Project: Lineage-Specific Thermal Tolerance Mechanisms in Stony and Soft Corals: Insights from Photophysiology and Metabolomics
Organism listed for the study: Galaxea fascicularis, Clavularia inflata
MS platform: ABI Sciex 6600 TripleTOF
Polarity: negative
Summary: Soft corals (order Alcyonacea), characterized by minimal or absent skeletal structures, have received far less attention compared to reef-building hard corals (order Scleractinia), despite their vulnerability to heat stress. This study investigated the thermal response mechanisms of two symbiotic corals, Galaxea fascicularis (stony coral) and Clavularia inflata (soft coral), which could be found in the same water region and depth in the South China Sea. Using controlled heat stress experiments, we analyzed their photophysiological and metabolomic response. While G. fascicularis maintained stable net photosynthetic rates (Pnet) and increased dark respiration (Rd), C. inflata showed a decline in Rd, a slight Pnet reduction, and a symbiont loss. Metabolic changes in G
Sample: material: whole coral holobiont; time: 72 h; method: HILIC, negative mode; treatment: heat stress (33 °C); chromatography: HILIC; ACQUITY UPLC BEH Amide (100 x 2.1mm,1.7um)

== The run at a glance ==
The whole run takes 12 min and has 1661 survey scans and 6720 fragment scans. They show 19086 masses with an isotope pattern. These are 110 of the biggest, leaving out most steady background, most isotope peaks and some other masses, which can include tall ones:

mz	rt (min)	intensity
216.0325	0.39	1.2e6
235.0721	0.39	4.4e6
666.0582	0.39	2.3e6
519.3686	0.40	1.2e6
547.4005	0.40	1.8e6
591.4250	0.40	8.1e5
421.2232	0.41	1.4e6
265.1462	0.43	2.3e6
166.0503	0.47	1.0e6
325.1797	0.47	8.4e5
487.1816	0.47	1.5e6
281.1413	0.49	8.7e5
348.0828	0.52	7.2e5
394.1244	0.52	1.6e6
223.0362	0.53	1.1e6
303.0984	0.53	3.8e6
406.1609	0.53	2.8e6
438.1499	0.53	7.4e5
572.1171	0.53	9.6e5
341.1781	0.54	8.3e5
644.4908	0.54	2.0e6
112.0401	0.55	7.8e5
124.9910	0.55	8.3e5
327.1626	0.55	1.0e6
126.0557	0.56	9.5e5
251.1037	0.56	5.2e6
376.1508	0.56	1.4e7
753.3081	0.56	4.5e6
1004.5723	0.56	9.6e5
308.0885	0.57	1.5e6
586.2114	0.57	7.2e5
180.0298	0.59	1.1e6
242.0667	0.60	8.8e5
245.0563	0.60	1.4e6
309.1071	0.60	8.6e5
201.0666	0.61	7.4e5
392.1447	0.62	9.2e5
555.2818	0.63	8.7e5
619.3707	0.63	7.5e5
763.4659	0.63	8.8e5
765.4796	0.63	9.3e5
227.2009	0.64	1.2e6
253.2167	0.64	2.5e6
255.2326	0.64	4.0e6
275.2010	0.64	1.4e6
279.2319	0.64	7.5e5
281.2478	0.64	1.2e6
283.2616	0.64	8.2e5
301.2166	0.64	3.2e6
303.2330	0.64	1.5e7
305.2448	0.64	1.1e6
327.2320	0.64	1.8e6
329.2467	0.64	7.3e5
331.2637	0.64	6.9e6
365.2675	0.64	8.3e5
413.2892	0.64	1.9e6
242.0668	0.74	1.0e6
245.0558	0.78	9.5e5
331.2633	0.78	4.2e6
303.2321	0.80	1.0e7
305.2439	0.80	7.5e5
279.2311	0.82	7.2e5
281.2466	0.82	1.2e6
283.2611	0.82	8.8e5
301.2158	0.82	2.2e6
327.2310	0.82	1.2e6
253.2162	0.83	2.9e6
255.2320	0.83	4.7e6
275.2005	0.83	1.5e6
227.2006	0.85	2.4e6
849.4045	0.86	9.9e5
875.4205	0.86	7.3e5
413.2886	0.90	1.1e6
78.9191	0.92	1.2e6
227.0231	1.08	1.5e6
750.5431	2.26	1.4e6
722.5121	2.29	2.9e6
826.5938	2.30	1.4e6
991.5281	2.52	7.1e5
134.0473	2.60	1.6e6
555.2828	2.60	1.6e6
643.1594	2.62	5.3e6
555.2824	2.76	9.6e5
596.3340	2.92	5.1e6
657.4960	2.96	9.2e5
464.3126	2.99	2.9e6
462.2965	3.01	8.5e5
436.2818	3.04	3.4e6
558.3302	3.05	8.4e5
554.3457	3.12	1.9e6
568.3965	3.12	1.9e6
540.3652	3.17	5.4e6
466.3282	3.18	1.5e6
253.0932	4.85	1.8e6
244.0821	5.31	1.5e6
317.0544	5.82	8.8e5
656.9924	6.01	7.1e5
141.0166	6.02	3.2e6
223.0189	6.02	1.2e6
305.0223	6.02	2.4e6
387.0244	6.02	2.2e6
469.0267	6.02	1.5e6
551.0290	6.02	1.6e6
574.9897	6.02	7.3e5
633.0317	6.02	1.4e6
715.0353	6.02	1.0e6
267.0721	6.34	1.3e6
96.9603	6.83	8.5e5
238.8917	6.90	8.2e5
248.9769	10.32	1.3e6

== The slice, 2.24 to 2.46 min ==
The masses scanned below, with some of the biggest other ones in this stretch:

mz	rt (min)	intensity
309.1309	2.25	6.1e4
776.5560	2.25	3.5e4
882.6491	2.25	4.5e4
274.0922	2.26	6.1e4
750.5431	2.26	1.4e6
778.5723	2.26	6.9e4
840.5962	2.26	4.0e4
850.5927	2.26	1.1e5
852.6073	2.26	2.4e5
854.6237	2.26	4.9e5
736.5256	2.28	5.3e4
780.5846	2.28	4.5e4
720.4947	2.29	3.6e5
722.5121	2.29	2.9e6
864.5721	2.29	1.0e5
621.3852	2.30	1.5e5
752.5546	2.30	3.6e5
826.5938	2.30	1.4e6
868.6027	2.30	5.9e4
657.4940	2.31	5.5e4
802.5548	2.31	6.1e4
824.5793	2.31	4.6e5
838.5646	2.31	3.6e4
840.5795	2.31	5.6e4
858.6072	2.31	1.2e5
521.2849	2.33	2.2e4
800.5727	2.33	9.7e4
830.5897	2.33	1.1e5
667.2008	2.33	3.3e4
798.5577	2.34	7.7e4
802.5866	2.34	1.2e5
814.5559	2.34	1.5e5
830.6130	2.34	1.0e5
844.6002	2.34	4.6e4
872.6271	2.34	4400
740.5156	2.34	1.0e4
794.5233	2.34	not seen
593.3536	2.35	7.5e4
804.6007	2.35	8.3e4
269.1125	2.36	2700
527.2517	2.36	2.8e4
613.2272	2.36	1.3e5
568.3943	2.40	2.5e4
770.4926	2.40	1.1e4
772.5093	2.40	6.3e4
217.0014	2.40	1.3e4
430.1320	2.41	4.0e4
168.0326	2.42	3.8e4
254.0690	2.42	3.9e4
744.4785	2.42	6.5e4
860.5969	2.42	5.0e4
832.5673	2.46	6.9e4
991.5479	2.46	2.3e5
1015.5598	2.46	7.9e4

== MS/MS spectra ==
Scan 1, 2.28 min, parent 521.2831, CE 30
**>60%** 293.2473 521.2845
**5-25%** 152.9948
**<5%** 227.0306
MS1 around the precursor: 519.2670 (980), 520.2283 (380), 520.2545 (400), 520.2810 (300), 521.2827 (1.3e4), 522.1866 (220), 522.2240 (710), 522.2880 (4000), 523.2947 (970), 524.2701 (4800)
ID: Likely formula C25H47O9P ([M-H]-, ion C25H46O9P-). Confidence 0.99. Class: Glycerophospholipids.

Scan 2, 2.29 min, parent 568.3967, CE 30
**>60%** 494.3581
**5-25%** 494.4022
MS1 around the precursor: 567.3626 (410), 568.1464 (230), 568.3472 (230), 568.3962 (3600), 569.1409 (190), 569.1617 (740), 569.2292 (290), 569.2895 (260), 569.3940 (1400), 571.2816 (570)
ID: Likely formula C26H56NO6P ([M+CH3COO]-, ion C28H59NO8P-). Confidence 0.76. Class: Glycerophospholipids. A better scan would help confirm this.

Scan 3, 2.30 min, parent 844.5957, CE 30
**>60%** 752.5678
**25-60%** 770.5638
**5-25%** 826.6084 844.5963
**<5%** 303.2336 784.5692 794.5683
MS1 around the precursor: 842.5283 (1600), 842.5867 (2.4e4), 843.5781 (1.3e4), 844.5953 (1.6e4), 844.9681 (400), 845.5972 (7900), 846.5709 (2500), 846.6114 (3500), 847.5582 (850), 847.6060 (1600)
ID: Tentative composition C46H87NO10P-. This ion alone may not settle the call.

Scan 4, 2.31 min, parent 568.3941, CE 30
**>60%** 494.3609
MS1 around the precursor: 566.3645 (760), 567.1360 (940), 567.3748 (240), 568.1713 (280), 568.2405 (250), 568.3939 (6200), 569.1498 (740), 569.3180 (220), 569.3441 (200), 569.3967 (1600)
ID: Likely formula C26H56NO6P ([M+CH3COO]-, ion C28H59NO8P-). Confidence 0.76. Class: Glycerophospholipids. A better scan would help confirm this.

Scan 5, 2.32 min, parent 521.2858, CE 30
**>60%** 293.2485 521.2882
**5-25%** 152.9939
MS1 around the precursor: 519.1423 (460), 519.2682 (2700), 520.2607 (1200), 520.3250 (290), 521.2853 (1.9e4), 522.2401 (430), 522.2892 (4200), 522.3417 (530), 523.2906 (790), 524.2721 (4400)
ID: Tentatively the lipid LPG 19:2 (C25H47O9P, [M-H]-). A better scan would help confirm this. Confidence 0.61.

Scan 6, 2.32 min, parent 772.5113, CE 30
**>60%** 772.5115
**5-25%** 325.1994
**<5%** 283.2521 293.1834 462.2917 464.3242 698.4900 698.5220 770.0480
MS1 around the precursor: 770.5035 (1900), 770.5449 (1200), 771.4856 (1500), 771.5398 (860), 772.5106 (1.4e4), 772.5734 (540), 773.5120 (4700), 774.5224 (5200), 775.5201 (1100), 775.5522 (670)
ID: Tentatively CCCCCCCCCCCCCCCCC=COCC(COP(=O)(O)OCCN)OC(=O)CC=CCC1C(O)CC(O)C1C=CC(O)CCCCC or a related isomer (C41H76NO10P, [M-H]-). A better scan would help confirm this. Confidence 0.50.
Possible structures for C41H76NO10P [M-H]- (probability):
  CCCCCCCCCCCCCCCCC=COCC(COP(=O)(O)OCCN)OC(=O)CC=CCC1C(O)CC(O)C1C=CC(O)CCCCC (0.32)
  CCCCCCCCCCCCCCCCC=COC(COC(=O)CC=CCC1C(O)CC(O)C1C=CC(O)CCCCC)COP(=O)(O)OCCN (0.22)
  other (0.46)

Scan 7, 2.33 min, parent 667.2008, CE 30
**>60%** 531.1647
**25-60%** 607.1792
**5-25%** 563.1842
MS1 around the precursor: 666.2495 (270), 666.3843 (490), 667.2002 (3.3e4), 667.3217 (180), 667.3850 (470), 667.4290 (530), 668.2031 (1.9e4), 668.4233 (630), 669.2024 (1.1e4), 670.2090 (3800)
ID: Mass differences fit C2H4O2 to 607.1792. Tentative composition C34H35O14-. Confidence 0.57.

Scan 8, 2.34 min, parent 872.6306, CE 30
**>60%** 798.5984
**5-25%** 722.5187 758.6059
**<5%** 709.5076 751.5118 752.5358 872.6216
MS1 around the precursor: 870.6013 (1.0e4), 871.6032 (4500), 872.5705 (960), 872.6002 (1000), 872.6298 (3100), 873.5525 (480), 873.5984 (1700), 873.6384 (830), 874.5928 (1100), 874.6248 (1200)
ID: Tentative composition C48H91NO10P-. Confidence 0.73. Class: Glycerophospholipids.

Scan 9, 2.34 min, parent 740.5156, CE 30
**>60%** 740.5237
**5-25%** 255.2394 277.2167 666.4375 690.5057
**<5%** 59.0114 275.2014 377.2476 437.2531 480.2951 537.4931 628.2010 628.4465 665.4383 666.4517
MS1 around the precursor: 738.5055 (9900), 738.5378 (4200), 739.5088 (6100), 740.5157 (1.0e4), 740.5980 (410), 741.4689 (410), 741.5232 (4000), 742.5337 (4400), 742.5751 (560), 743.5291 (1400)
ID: Tentatively the lipid PE 36:4 (C41H74NO8P, [M-H]-). What was isolated is the M+2 isotope of that ion. Confidence 0.66.

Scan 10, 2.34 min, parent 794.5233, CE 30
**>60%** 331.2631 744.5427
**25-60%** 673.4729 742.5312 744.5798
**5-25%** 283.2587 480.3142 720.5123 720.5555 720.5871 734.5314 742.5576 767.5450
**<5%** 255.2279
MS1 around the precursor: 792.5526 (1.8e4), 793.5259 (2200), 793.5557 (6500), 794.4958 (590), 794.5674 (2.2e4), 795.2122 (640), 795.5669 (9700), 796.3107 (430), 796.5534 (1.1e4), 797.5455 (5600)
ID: Tentative composition C44H77NO9P-. This ion alone may not settle the call.

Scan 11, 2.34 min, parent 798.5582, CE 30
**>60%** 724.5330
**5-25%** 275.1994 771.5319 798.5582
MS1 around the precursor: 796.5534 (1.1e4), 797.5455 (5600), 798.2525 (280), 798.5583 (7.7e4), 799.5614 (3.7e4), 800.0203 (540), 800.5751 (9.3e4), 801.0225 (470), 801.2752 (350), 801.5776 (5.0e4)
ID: The ion is C44H81NO9P-.

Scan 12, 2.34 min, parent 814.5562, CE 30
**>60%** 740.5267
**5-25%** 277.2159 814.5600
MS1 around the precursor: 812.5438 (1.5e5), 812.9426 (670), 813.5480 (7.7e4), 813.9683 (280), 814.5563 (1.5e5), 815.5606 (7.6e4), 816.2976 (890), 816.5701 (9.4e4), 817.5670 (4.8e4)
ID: Likely formula C42H78NO8P ([M+CH3COO]-, ion C44H81NO10P-). Confidence 0.76. Class: Glycerophospholipids.

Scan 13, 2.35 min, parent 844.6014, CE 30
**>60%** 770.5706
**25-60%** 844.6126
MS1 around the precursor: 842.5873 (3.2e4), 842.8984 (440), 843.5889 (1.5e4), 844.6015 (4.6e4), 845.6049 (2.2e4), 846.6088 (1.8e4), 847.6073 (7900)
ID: Likely formula C44H84NO8P ([M+CH3COO]-, ion C46H87NO10P-). Confidence 0.82. Class: Glycerophospholipids. A better scan would help confirm this.

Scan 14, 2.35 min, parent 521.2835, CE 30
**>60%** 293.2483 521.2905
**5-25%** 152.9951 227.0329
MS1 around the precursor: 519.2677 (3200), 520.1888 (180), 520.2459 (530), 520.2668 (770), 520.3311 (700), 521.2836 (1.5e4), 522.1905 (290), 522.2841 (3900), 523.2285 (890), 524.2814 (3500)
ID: Likely formula C25H47O9P ([M-H]-, ion C25H46O9P-). Confidence 0.99. Class: Glycerophospholipids.

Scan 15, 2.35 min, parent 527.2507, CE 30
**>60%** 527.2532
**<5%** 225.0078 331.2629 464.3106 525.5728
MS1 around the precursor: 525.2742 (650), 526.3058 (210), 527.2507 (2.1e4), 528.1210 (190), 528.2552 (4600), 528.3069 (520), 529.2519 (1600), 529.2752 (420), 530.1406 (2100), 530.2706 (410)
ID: Tentatively the lipid SQMG 14:0 (C23H44O11S, [M-H]-). Confidence 0.59.

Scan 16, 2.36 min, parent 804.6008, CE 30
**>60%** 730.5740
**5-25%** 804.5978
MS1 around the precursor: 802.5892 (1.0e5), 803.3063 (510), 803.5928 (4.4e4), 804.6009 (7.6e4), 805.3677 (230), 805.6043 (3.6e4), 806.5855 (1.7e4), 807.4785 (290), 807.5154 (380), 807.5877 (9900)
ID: Tentatively the lipid PC O-34:1 (C42H84NO7P, [M+CH3COO]-). Confidence 0.54.

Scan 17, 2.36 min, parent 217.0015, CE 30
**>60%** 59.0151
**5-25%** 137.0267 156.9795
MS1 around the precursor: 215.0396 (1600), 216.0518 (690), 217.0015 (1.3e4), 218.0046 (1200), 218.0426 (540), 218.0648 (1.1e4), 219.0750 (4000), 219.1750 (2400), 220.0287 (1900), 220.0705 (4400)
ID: Tentative composition C7H6ClN2O4-. Confidence 0.54.

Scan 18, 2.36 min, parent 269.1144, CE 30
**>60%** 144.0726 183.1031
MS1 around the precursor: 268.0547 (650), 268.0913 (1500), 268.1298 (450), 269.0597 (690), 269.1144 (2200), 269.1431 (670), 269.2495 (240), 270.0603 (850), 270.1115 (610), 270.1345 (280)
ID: Tentative composition C12H17N2O5-. This ion alone may not settle the call. Confidence 0.69.

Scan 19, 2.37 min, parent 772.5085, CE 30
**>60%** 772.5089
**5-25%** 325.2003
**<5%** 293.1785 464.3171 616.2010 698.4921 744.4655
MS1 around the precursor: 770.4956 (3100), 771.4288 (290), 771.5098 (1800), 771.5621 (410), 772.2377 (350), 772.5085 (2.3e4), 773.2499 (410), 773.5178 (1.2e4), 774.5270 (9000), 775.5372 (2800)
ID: Tentatively CCCCCCCCCCCCCCCCC=COCC(COP(=O)(O)OCCN)OC(=O)CC=CCC1C(O)CC(O)C1C=CC(O)CCCCC or a related isomer (C41H76NO10P, [M-H]-). Confidence 0.51. Class: Glycerophospholipids.
Possible structures for C41H76NO10P [M-H]- (probability):
  CCCCCCCCCCCCCCCCC=COCC(COP(=O)(O)OCCN)OC(=O)CC=CCC1C(O)CC(O)C1C=CC(O)CCCCC (0.39)
  CCCCCCCCCCCCCCCCC=COC(COC(=O)CC=CCC1C(O)CC(O)C1C=CC(O)CCCCC)COP(=O)(O)OCCN (0.27)
  other (0.34)

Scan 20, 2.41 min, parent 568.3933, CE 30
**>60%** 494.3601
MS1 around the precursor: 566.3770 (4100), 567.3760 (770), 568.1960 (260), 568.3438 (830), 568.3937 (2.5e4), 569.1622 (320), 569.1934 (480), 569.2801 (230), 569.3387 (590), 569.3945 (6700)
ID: Likely formula C26H56NO6P ([M+CH3COO]-, ion C28H59NO8P-). Confidence 0.76. Class: Glycerophospholipids. A better scan would help confirm this.

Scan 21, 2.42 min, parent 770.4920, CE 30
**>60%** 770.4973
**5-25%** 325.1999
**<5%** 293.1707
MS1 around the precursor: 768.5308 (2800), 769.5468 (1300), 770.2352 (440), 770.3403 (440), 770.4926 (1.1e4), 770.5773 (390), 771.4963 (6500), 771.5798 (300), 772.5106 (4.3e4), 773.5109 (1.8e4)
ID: Tentative composition C41H73NO10P-. A better scan would help confirm this. Confidence 0.78.
Possible structures for C41H74NO10P [M-H]- (probability):
  CCCCCCCCC=CCCCCCCC=COC(COC(=O)CC=CCC1C(O)CC(O)C1C=CC(O)CCCCC)COP(=O)(O)OCCN (0.12)
  CCCCCCC=CCCCCCCCCC=COC(COC(=O)CC=CCC1C(O)CC(O)C1C=CC(O)CCCCC)COP(=O)(O)OCCN (0.10)
  CCCCCCC=CCCCCCCCCC=COCC(COP(=O)(O)OCCN)OC(=O)CC=CCC1C(O)CC(O)C1C=CC(O)CCCCC (0.05)
  CCCCCCCCC=CCCCCCCC=COCC(COP(=O)(O)OCCN)OC(=O)CC=CCC1C(O)CC(O)C1C=CC(O)CCCCC (0.04)
  other (0.69)

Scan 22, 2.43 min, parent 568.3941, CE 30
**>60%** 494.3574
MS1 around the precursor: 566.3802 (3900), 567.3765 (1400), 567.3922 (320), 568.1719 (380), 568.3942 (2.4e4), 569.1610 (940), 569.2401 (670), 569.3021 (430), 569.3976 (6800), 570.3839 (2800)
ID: Likely formula C26H56NO6P ([M+CH3COO]-, ion C28H59NO8P-). Confidence 0.76. Class: Glycerophospholipids. A better scan would help confirm this.

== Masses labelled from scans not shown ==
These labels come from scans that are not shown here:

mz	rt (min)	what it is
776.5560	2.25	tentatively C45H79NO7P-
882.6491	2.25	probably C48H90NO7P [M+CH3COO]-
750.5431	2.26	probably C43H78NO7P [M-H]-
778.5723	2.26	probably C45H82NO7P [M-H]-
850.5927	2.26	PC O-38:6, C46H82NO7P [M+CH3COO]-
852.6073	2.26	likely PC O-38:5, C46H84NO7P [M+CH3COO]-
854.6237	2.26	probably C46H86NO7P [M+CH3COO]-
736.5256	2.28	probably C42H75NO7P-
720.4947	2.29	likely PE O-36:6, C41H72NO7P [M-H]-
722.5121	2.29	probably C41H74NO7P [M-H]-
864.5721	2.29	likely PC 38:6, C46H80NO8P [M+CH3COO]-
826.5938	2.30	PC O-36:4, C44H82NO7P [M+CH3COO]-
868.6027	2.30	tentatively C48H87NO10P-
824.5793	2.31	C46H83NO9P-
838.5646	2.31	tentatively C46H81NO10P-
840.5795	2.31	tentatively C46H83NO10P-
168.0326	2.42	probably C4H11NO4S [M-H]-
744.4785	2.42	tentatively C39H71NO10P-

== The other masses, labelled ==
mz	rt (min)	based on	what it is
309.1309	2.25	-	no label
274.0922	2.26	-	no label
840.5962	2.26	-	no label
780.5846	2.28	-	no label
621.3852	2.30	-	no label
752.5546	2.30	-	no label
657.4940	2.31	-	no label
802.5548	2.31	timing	probably [M+Cl]- of the molecule that gives 826.5938 (PC O-36:4)
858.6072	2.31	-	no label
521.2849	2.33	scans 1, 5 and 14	tentatively LPG 19:2, C25H47O9P [M-H]-
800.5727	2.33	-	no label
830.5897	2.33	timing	probably [M+HCOO]- of the molecule that gives 844.6002 (C44H84NO8P)
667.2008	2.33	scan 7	tentatively C34H35O14-
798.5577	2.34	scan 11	probably C44H81NO9P-
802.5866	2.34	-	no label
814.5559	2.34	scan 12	probably C42H78NO8P [M+CH3COO]-
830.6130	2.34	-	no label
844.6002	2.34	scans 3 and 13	probably C44H84NO8P [M+CH3COO]-
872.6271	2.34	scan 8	tentatively C48H91NO10P-
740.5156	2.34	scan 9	perhaps an isotope peak of C41H73NO8P-
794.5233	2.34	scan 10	tentatively C44H77NO9P- (not in the survey scan, so doubtful)
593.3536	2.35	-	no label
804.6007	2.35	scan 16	tentatively PC O-34:1, C42H84NO7P [M+CH3COO]-
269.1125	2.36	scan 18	tentatively C12H17N2O5-
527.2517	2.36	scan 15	tentatively SQMG 14:0, C23H44O11S [M-H]-
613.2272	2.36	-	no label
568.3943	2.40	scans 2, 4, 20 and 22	probably C26H56NO6P [M+CH3COO]-
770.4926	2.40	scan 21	tentatively C41H73NO10P-
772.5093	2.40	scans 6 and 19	tentatively CCCCCCCCCCCCCCCCC=COCC(COP(=O)(O)OCCN)OC(=O)CC=CCC1C(O)CC(O)C1C=CC(O)CCCCC or an isomer, C41H76NO10P [M-H]-
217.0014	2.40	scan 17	tentatively C7H6ClN2O4-
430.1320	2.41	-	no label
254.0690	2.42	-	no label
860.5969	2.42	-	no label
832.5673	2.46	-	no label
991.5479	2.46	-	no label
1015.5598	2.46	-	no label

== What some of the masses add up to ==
- At 2.30 min, 2 masses probably come from one molecule, PC O-36:4 (C44H82NO7P): 826.5938 [M+CH3COO]- and 802.5548 [M+Cl]-.
- At 2.34 min, 2 masses probably come from one molecule, C44H84NO8P: 844.6002 [M+CH3COO]- and 830.5897 [M+HCOO]-.